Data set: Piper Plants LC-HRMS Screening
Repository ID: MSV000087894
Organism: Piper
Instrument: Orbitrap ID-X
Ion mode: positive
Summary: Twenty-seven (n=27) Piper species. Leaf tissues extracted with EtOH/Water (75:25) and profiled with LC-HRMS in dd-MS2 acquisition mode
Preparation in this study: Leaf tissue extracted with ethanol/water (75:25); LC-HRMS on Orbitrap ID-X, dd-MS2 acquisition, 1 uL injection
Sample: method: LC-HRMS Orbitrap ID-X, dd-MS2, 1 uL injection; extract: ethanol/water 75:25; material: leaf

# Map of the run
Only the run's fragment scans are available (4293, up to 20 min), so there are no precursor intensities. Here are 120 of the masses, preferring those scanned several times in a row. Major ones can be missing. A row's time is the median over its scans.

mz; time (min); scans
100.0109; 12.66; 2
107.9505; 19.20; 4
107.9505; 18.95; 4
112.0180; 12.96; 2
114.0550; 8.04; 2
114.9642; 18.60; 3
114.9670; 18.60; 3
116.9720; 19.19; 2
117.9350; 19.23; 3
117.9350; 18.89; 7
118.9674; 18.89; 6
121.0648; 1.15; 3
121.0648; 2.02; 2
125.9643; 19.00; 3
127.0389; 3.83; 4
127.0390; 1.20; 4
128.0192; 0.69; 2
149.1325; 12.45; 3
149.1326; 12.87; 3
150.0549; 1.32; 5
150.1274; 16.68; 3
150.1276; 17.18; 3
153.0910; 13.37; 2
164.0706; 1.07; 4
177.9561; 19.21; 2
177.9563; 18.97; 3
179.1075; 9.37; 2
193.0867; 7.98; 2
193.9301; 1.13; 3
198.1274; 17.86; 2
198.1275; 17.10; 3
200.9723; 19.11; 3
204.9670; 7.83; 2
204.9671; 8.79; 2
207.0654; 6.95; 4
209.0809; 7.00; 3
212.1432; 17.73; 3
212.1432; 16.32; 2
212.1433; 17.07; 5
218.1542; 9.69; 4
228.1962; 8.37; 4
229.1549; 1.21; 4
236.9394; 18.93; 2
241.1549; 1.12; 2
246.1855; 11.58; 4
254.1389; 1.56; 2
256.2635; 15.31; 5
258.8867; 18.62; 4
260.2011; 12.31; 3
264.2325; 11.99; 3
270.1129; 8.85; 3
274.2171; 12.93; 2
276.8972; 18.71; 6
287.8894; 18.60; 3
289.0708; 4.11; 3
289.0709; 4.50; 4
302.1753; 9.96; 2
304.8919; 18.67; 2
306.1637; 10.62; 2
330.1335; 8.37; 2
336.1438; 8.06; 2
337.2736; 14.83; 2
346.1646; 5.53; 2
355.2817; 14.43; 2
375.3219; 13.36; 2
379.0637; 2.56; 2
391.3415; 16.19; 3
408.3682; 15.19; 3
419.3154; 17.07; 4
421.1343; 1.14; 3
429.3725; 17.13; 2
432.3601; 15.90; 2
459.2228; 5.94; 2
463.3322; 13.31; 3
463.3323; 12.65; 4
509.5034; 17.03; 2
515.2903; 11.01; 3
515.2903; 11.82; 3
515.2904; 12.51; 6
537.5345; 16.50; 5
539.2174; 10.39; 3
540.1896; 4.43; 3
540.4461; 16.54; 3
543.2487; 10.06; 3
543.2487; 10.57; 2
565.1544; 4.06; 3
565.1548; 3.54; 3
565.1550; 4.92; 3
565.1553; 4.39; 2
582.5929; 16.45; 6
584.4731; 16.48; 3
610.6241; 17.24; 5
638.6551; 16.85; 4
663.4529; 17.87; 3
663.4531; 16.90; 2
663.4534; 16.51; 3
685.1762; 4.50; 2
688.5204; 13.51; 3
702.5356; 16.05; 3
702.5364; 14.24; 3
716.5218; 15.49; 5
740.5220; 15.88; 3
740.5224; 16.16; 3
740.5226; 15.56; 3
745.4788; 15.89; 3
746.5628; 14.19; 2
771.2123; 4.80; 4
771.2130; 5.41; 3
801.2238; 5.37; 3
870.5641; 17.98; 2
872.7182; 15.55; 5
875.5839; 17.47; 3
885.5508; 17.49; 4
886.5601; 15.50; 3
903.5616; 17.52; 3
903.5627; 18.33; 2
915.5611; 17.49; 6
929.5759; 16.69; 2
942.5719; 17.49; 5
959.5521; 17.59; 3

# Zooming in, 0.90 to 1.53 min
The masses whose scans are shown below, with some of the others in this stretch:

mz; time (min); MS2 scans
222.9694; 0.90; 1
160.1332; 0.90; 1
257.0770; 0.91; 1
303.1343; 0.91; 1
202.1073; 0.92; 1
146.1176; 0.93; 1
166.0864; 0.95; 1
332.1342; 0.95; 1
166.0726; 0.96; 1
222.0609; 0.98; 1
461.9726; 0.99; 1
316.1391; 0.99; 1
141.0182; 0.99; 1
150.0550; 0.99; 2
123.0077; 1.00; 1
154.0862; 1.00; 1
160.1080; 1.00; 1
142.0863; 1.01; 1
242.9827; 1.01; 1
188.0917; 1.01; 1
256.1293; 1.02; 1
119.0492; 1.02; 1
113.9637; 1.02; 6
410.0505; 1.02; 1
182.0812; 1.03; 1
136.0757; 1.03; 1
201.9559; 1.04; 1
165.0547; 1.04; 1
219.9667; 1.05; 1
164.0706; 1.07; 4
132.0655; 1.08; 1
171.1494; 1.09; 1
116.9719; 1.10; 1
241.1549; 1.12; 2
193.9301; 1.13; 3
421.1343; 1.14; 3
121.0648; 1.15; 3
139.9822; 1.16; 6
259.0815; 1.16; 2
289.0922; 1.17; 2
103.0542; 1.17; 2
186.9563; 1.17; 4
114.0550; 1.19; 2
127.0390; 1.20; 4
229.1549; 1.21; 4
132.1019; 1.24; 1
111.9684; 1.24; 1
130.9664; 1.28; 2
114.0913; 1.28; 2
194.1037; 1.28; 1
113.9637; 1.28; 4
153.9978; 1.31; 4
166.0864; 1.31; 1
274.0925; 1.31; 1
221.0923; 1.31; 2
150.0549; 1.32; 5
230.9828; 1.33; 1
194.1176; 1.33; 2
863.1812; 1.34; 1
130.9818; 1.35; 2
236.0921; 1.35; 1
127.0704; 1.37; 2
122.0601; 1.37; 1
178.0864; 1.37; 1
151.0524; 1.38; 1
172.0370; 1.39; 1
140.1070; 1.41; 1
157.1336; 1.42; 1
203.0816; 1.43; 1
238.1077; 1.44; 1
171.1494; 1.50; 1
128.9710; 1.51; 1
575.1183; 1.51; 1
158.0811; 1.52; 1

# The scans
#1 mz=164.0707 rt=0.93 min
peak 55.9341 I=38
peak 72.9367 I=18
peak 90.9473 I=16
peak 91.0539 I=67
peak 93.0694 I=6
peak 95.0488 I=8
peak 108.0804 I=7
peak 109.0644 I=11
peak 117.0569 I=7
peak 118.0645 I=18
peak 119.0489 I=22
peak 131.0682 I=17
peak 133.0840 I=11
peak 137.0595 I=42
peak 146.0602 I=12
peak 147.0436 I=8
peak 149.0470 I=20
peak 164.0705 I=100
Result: The ion is C9H10NO2+. Confidence 0.99.
Fragment ions:
m/z 164.0705 C9H10NO2+ precursor
m/z 149.0470 C8H7NO2+•
m/z 147.0436 C9H7O2+ (loss of NH3)
m/z 146.0602 C9H8NO+ (loss of H2O)
m/z 137.0595 C8H9O2+ (loss of HCN)
m/z 119.0489 C8H7O+ (loss of CH3NO)
m/z 118.0645 C8H8N+ (loss of CH2O2)
m/z 109.0644 C7H9O+ (loss of C2HNO)
m/z 108.0804 C7H10N+ (loss of C2O2)
m/z 95.0488 C6H7O+ (loss of C3H3NO)
m/z 93.0694 C7H9+ (loss of C2HNO2)
m/z 91.0539 C7H7+ (loss of C2H3NO2)

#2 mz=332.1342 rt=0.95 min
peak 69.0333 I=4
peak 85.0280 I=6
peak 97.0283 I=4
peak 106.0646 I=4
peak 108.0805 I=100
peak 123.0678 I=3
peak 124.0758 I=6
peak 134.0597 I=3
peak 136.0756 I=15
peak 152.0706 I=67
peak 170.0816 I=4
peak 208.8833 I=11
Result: [M+H]+ of C14H21NO8; a weak lead is Pyridoxine + O-Hex, Cc1ncc(COC2OC(CO)C(O)C(O)C2O)c(CO)c1O or something close to it. Confidence 0.66.
Possible structures for C14H21NO8 [M+H]+ (probability):
24% Pyridoxine + O-Hex, Cc1ncc(COC2OC(CO)C(O)C(O)C2O)c(CO)c1O
6% Cc1ncc(COCC2OC(O)C(O)C(O)C2O)c(CO)c1O
4% Cc1ncc(COC2(CO)OC(CO)C(O)C2O)c(CO)c1O
66% not listed
Fragment ions:
m/z 170.0816 C8H12NO3+ (loss of C6H10O5)
m/z 152.0706 C8H10NO2+ (loss of C6H12O6)
m/z 136.0756 C8H10NO+ (loss of C6H12O7)
m/z 124.0758 C7H10NO+
m/z 108.0805 C7H10N+
m/z 97.0283 C5H5O2+
m/z 85.0280 C4H5O2+

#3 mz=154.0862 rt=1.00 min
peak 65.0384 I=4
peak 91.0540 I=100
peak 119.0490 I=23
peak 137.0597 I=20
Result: Level 2: Dopamine | C8H11NO2 | [M+H]+ | NCCc1ccc(O)c(O)c1.
Fragment ions:
m/z 137.0597 C8H9O2+ (loss of NH3)
m/z 119.0490 C8H7O+ (loss of H2O + NH3)
m/z 91.0540 C7H7+ benzyl/tropylium
m/z 65.0384 C5H5+ (loss of C3H7NO2)

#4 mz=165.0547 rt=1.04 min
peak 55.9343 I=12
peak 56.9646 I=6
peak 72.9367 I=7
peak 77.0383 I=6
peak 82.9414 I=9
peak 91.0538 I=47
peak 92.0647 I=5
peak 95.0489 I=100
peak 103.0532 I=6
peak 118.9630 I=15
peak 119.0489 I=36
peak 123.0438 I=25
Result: The ion is C9H9O3+. Confidence 1.00.
Fragment ions:
m/z 123.0438 C7H7O2+ (loss of C2H2O)
m/z 119.0489 C8H7O+ (loss of CH2O2)
m/z 103.0532 C8H7+ (loss of CH2O3)
m/z 95.0489 C6H7O+ (loss of C3H2O2)
m/z 91.0538 C7H7+ (loss of C2H2O3)
m/z 77.0383 C6H5+ (loss of C3H4O3)

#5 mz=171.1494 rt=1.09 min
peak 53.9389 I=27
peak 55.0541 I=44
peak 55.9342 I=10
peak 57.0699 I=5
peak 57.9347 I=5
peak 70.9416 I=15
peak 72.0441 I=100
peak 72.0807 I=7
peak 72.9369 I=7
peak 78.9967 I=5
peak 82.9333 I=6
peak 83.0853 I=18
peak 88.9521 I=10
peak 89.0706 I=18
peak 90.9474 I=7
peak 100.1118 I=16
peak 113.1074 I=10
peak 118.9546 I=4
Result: Ion C9H19N2O+, likely [M+H]+ of C9H18N2O; structure open. Confidence 0.92.
Possible structures for C9H18N2O [M+H]+ (probability):
32% 3-Cyclohexyl-1,1-dimethylurea, CN(C)C(=O)NC1CCCCC1
68% not listed
Fragment ions:
m/z 113.1074 C6H13N2+ (loss of C3H6O)
m/z 100.1118 C6H14N+ (loss of C3H5NO)
m/z 89.0706 C3H9N2O+ (loss of C6H10)
m/z 83.0853 C6H11+ (loss of C3H8N2O)
m/z 72.0807 C4H10N+ (loss of C5H9NO)
m/z 72.0441 C3H6NO+ (loss of C6H13N)
m/z 57.0699 C4H9+ (loss of C5H10N2O)
m/z 55.0541 C4H7+ (loss of C5H12N2O)

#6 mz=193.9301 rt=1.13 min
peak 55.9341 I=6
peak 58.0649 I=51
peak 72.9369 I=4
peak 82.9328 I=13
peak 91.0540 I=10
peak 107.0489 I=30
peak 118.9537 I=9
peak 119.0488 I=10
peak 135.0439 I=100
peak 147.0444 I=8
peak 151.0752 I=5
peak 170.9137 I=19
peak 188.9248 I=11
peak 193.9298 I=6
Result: Unassigned.

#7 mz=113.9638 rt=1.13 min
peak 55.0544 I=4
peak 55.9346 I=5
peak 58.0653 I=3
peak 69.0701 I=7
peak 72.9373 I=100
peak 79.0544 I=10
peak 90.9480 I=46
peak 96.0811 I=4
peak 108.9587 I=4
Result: Reads as iron adduct ion (FeC2H4NO+). Confidence 0.97.

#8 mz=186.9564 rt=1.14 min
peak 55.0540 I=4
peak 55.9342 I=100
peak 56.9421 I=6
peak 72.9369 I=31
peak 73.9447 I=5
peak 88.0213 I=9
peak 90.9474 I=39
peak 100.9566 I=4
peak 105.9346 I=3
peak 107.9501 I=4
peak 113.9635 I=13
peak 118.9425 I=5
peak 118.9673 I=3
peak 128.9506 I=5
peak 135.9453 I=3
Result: Likely inorganic or metal-containing ion. Confidence 0.80.

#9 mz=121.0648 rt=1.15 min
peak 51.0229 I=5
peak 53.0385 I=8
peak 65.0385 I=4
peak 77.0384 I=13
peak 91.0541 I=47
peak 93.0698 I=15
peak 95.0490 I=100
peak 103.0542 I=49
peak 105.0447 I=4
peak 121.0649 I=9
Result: The ion is C8H9O+. Confidence 1.00.
Fragment ions:
m/z 121.0649 C8H9O+ precursor
m/z 103.0542 C8H7+ (loss of H2O)
m/z 95.0490 C6H7O+ (loss of C2H2)
m/z 93.0698 C7H9+ (loss of CO)
m/z 91.0541 C7H7+ (loss of CH2O)
m/z 77.0384 C6H5+ (loss of C2H4O)
m/z 53.0385 C4H5+ (loss of C4H4O)
m/z 51.0229 C4H3+ (loss of C4H6O)

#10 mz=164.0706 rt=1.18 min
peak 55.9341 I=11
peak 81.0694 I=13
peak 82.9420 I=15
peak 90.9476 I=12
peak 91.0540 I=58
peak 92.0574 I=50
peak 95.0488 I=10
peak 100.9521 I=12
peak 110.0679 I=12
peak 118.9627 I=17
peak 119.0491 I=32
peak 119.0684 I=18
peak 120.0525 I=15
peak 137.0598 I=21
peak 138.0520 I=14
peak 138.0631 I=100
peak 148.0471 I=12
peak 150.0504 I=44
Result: The ion is C9H10NO2+. Some main peaks are unassigned, so the spectrum may be mixed.

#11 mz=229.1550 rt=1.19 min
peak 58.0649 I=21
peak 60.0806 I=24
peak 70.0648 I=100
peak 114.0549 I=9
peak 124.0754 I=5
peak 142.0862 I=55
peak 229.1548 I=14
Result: Tentatively Tmap, CC(C(=O)N1CCCC1C(=O)[O-])[N+](C)(C)C (C11H21N2O3, [M]+). Confidence 0.69.
Possible structures for C11H20N2O3 [M]+ (probability):
69% Tmap, CC(C(=O)N1CCCC1C(=O)[O-])[N+](C)(C)C
31% not listed
Fragment ions:
m/z 229.1548 C11H21N2O3+ precursor
m/z 142.0862 C7H12NO2+ (loss of C4H9NO)
m/z 124.0754 C7H10NO+ (loss of C4H11NO2)
m/z 114.0549 C5H8NO2+ (loss of C6H13NO)
m/z 70.0648 C4H8N+ (loss of C7H13NO3)
m/z 60.0806 C3H10N+ (loss of C8H11NO3)
m/z 58.0649 C3H8N+ (loss of C8H13NO3)

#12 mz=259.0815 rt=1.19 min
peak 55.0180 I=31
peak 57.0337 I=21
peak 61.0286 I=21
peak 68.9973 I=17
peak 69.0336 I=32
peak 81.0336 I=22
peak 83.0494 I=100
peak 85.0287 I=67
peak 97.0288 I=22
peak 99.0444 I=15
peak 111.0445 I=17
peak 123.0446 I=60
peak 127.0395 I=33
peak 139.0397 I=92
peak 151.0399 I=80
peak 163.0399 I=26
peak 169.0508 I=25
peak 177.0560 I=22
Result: Ion C11H15O7+, likely [M+H]+ of C11H14O7; structure open. Confidence 0.78.
Fragment ions:
m/z 127.0395 C6H7O3+ (loss of C5H8O4)
m/z 123.0446 C7H7O2+ (loss of C4H8O5)
m/z 111.0445 C6H7O2+ (loss of C5H8O5)
m/z 99.0444 C5H7O2+ (loss of C6H8O5)
m/z 97.0288 C5H5O2+ (loss of C6H10O5)
m/z 85.0287 C4H5O2+ (loss of C7H10O5)
m/z 83.0494 C5H7O+ (loss of C6H8O6)
m/z 81.0336 C5H5O+ (loss of C6H10O6)
m/z 69.0336 C4H5O+ (loss of C7H10O6)
m/z 68.9973 C3HO2+ (loss of C8H14O5)
m/z 61.0286 C2H5O2+ (loss of C9H10O5)
m/z 57.0337 C3H5O+
m/z 55.0180 C3H3O+

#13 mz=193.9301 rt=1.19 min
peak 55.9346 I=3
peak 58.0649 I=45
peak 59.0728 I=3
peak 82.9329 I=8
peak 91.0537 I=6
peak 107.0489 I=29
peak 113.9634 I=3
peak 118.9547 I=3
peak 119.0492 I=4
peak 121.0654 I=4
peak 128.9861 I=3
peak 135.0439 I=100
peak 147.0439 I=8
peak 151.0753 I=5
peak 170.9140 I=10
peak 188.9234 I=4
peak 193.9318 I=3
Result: No annotation.

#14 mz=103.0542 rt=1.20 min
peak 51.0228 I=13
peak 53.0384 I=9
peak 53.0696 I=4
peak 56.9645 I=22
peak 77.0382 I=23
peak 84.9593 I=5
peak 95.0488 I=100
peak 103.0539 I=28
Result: The ion is C8H7+. Some main peaks are unassigned, so the spectrum may be mixed.

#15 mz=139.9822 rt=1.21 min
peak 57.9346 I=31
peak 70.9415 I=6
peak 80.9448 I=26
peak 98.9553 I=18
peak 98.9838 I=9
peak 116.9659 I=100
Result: Likely inorganic or metal-containing ion. Confidence 0.80.

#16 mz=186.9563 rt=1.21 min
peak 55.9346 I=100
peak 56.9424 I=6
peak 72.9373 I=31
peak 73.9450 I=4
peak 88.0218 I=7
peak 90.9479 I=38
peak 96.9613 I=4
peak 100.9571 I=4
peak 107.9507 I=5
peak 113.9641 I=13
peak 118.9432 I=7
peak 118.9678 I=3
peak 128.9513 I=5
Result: Likely inorganic or metal-containing ion. Confidence 0.80.

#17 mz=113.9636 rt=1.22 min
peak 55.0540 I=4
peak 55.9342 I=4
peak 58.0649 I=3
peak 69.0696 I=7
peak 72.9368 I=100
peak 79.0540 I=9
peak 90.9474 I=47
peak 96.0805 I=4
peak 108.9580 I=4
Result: Reads as iron adduct ion (FeC2H4NO+). Confidence 0.97.

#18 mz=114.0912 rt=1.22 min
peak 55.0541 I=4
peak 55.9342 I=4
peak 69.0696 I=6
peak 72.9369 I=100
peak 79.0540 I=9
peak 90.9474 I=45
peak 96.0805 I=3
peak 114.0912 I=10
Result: Tentative composition C6H12NO+. Some main peaks are unassigned, so the spectrum may be mixed.

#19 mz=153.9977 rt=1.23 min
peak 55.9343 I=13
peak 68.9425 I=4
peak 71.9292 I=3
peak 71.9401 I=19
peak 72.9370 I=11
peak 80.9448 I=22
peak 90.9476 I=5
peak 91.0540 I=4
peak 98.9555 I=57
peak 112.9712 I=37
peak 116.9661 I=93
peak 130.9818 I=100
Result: Likely inorganic or metal-containing ion. Confidence 0.80.

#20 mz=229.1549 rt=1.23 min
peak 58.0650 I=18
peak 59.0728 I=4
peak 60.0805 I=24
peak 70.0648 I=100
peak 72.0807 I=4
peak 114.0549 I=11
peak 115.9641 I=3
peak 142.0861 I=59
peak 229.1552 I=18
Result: Tentatively Tmap, CC(C(=O)N1CCCC1C(=O)[O-])[N+](C)(C)C (C11H21N2O3, [M]+). Confidence 0.68. Likely class: Carboxylic acids and derivatives.
Possible structures for C11H20N2O3 [M]+ (probability):
68% Tmap, CC(C(=O)N1CCCC1C(=O)[O-])[N+](C)(C)C
32% not listed
Fragment ions:
m/z 229.1552 C11H21N2O3+ precursor
m/z 142.0861 C7H12NO2+ (loss of C4H9NO)
m/z 114.0549 C5H8NO2+ (loss of C6H13NO)
m/z 72.0807 C4H10N+ (loss of C7H11NO3)
m/z 70.0648 C4H8N+ (loss of C7H13NO3)
m/z 60.0805 C3H10N+ (loss of C8H11NO3)
m/z 58.0650 C3H8N+ (loss of C8H13NO3)

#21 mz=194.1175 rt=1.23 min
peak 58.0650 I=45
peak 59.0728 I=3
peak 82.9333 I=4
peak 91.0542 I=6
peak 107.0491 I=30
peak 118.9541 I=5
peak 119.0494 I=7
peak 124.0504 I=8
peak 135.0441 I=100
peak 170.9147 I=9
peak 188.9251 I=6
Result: [M]+ of C11H16NO2; a weak lead is (4-carboxyphenyl)methyl-trimethylazanium, C[N+](C)(C)Cc1ccc(C(=O)O)cc1 or something close to it. Confidence 0.52.
Possible structures for C11H16NO2 [M]+ (probability):
34% (4-carboxyphenyl)methyl-trimethylazanium, C[N+](C)(C)Cc1ccc(C(=O)O)cc1
6% (3-carboxyphenyl)methyl-trimethylazanium, C[N+](C)(C)Cc1cccc(C(=O)O)c1
60% not listed
Fragment ions:
m/z 135.0441 C8H7O2+ (loss of C3H9N)
m/z 119.0494 C8H7O+ (loss of C3H9NO)
m/z 107.0491 C7H7O+ (loss of C4H9NO)
m/z 91.0542 C7H7+ (loss of C4H9NO2)
m/z 58.0650 C3H8N+ (loss of C8H8O2)

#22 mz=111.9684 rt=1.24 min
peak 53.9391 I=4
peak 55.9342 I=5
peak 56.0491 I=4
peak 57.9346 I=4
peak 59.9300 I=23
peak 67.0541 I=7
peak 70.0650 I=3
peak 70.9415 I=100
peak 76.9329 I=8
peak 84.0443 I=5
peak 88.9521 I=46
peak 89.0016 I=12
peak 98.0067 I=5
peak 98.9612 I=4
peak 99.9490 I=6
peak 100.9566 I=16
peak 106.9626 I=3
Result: Likely inorganic or metal-containing ion. Confidence 0.80.

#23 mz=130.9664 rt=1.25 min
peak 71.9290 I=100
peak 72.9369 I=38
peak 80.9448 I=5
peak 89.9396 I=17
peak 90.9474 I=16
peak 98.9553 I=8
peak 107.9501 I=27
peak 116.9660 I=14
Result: Likely inorganic or metal-containing ion. Confidence 0.80.

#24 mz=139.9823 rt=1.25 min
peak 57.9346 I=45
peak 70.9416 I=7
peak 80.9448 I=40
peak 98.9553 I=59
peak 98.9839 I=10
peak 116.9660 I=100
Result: Likely inorganic or metal-containing ion. Confidence 0.80.

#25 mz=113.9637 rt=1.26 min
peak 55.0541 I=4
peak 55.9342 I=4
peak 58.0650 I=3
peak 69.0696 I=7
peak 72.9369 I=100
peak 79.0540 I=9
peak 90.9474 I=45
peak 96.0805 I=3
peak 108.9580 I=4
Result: Reads as iron adduct ion (FeC2H4NO+). Confidence 0.97.

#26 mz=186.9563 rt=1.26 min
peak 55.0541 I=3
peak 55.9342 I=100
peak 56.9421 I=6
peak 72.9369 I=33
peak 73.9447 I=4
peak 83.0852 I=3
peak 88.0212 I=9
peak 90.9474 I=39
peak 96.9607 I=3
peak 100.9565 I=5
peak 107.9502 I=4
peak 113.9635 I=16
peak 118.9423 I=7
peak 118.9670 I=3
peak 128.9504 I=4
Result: Likely inorganic or metal-containing ion. Confidence 0.80.

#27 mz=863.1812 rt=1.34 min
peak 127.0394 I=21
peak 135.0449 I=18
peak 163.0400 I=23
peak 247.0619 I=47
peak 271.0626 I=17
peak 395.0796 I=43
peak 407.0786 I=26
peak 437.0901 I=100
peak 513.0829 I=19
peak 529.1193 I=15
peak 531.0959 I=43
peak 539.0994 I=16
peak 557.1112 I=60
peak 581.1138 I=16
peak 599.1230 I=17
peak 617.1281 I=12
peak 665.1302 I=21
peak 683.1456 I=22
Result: Low-mass fragments fit 127.0394 C6H7O3+.

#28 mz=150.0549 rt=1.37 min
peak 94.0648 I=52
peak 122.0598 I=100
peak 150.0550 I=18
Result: The ion is C8H8NO2+. Confidence 1.00.
Fragment ions:
m/z 150.0550 C8H8NO2+ precursor
m/z 122.0598 C7H8NO+ (loss of CO)
m/z 94.0648 C6H8N+ (loss of C2O2)

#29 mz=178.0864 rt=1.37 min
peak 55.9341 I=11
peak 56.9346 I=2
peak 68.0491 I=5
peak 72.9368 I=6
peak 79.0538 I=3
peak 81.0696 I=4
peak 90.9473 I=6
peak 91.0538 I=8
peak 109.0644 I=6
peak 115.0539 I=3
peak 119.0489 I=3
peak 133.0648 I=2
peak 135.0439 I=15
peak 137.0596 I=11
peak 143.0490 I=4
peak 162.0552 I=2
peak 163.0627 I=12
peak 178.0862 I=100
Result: The ion is C10H12NO2+. Confidence 0.98.
Fragment ions:
m/z 178.0862 C10H12NO2+ precursor
m/z 163.0627 C9H9NO2+•
m/z 162.0552 C9H8NO2+ (loss of CH4)
m/z 143.0490 C10H7O+ (loss of H2O + NH3)
m/z 137.0596 C8H9O2+ (loss of C2H3N)
m/z 135.0439 C8H7O2+ (loss of C2H5N)
m/z 133.0648 C9H9O+ (loss of CH3NO)
m/z 119.0489 C8H7O+ (loss of C2H5NO)
m/z 115.0539 C9H7+ (loss of CH5NO2)
m/z 109.0644 C7H9O+ (loss of C3H3NO)
m/z 91.0538 C7H7+ (loss of C3H5NO2)
m/z 81.0696 C6H9+ (loss of C4H3NO2)
m/z 79.0538 C6H7+ (loss of C4H5NO2)
m/z 68.0491 C4H6N+ (loss of C6H6O2)

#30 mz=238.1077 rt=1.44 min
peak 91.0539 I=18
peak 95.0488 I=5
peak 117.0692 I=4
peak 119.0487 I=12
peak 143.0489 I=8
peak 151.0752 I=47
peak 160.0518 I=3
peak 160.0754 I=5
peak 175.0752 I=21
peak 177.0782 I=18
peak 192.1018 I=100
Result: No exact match. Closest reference: 3-Methyl-L-phenylalanine, Cc1cccc(CC(N)C(=O)O)c1 ([M+H]+ 180.1019), shifted by +58.0055 (+C2H2O2). Formula C12H15NO4, [M+H]+. The formula is firmer than the structure.
Fragment ions:
m/z 192.1018 C11H14NO2+ (loss of CH2O2)
m/z 177.0782 C10H11NO2+•
m/z 175.0752 C11H11O2+ (loss of CH5NO2)
m/z 151.0752 C9H11O2+ (loss of C3H5NO2)
m/z 117.0692 C9H9+ (loss of C3H7NO4)
m/z 95.0488 C6H7O+ (loss of C6H9NO3)
m/z 91.0539 C7H7+ (loss of C5H9NO4)

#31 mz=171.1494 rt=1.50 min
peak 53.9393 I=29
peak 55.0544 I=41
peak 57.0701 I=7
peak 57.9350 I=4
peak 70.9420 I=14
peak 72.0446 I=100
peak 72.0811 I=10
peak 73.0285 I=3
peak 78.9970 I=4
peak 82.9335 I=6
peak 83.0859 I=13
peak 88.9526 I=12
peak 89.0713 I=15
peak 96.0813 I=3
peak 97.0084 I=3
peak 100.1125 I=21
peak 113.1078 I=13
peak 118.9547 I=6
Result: Ion C9H19N2O+, likely [M+H]+ of C9H18N2O; structure open. Confidence 0.91.
Possible structures for C9H18N2O [M+H]+ (probability):
32% 3-Cyclohexyl-1,1-dimethylurea, CN(C)C(=O)NC1CCCCC1
68% not listed
Fragment ions:
m/z 113.1078 C6H13N2+ (loss of C3H6O)
m/z 100.1125 C6H14N+ (loss of C3H5NO)
m/z 89.0713 C3H9N2O+ (loss of C6H10)
m/z 83.0859 C6H11+ (loss of C3H8N2O)
m/z 72.0811 C4H10N+ (loss of C5H9NO)
m/z 72.0446 C3H6NO+ (loss of C6H13N)
m/z 57.0701 C4H9+ (loss of C5H10N2O)
m/z 55.0544 C4H7+ (loss of C5H12N2O)

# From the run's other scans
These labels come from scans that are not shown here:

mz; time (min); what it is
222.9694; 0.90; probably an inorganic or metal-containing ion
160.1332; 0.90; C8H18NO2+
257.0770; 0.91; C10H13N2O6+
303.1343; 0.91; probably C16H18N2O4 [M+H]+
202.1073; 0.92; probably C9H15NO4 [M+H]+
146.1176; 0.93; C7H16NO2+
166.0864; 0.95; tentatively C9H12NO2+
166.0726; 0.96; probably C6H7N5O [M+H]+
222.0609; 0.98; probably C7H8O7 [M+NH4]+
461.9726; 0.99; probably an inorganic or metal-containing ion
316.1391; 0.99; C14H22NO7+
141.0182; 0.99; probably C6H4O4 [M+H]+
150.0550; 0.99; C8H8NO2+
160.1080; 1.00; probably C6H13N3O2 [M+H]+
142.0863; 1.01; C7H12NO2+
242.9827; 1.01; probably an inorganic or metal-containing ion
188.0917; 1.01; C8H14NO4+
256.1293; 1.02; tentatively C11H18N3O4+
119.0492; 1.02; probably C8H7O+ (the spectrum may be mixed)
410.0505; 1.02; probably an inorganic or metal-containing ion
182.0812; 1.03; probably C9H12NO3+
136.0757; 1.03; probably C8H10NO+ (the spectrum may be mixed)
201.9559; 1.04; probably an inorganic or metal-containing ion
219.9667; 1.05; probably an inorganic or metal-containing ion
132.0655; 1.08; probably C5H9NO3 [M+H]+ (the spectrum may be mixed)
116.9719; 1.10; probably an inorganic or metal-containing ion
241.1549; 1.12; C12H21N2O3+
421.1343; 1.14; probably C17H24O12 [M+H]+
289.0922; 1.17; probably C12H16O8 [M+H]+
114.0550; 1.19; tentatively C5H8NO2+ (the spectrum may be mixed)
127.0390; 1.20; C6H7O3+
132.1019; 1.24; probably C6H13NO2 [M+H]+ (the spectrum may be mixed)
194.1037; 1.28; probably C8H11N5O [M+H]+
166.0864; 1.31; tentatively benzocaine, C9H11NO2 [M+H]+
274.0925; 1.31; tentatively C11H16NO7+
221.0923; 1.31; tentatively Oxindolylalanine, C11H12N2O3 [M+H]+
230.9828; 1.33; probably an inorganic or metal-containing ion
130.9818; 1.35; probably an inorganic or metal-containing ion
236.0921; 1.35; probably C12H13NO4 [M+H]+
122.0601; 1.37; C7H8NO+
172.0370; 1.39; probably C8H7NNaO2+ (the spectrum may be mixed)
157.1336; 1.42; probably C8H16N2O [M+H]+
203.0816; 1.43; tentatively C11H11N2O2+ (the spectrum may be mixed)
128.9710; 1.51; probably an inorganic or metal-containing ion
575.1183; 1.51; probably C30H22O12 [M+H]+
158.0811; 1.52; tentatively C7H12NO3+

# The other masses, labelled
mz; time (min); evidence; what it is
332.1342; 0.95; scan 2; tentatively Pyridoxine + O-Hex or an isomer, C14H21NO8 [M+H]+
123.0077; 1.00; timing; probably [M+H-H2O]+ of the molecule that gives 141.0182 (C6H4O4)
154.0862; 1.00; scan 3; putatively Dopamine, C8H11NO2 [M+H]+
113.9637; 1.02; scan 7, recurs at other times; probably an iron adduct ion (perhaps background, or a peak's tail)
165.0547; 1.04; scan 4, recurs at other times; C9H9O3+ (perhaps background, or a peak's tail)
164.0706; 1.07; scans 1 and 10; C9H10NO2+
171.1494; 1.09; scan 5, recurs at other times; probably C9H18N2O [M+H]+ (perhaps background, or a peak's tail)
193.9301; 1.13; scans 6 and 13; unknown
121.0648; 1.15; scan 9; C8H9O+
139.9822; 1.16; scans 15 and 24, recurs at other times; probably an inorganic or metal-containing ion (perhaps background, or a peak's tail)
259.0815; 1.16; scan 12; probably C11H14O7 [M+H]+
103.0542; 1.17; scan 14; probably C8H7+ (the spectrum may be mixed)
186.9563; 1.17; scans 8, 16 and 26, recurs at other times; probably an inorganic or metal-containing ion (perhaps background, or a peak's tail)
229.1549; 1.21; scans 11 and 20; tentatively Tmap, C11H21N2O3 [M]+
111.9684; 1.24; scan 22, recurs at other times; probably an inorganic or metal-containing ion (perhaps background, or a peak's tail)
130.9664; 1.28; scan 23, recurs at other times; probably an inorganic or metal-containing ion (perhaps background, or a peak's tail)
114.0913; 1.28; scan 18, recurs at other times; tentatively C6H12NO+ (the spectrum may be mixed) (perhaps background, or a peak's tail)
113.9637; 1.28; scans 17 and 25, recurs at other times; probably an iron adduct ion (perhaps background, or a peak's tail)
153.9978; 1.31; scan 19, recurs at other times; probably an inorganic or metal-containing ion (perhaps background, or a peak's tail)
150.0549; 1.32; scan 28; C8H8NO2+
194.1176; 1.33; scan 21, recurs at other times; tentatively (4-carboxyphenyl)methyl-trimethylazanium or an isomer, C11H16NO2 [M]+, usually a lab contaminant (perhaps background, or a peak's tail)
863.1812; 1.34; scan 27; unknown
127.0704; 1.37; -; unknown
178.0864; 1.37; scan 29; C10H12NO2+
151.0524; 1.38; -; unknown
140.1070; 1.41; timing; probably [M+H-NH3]+ of the molecule that gives 157.1336 (C8H16N2O)
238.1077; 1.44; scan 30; probably C12H15NO4 [M+H]+
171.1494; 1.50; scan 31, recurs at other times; probably C9H18N2O [M+H]+ (perhaps background, or a peak's tail)

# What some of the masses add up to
- At 0.99 min, 2 masses probably come from one molecule, C6H4O4: 141.0182 [M+H]+ and 123.0077 [M+H-H2O]+.
- At 1.42 min, 2 masses probably come from one molecule, C8H16N2O: 157.1336 [M+H]+ and 140.1070 [M+H-NH3]+.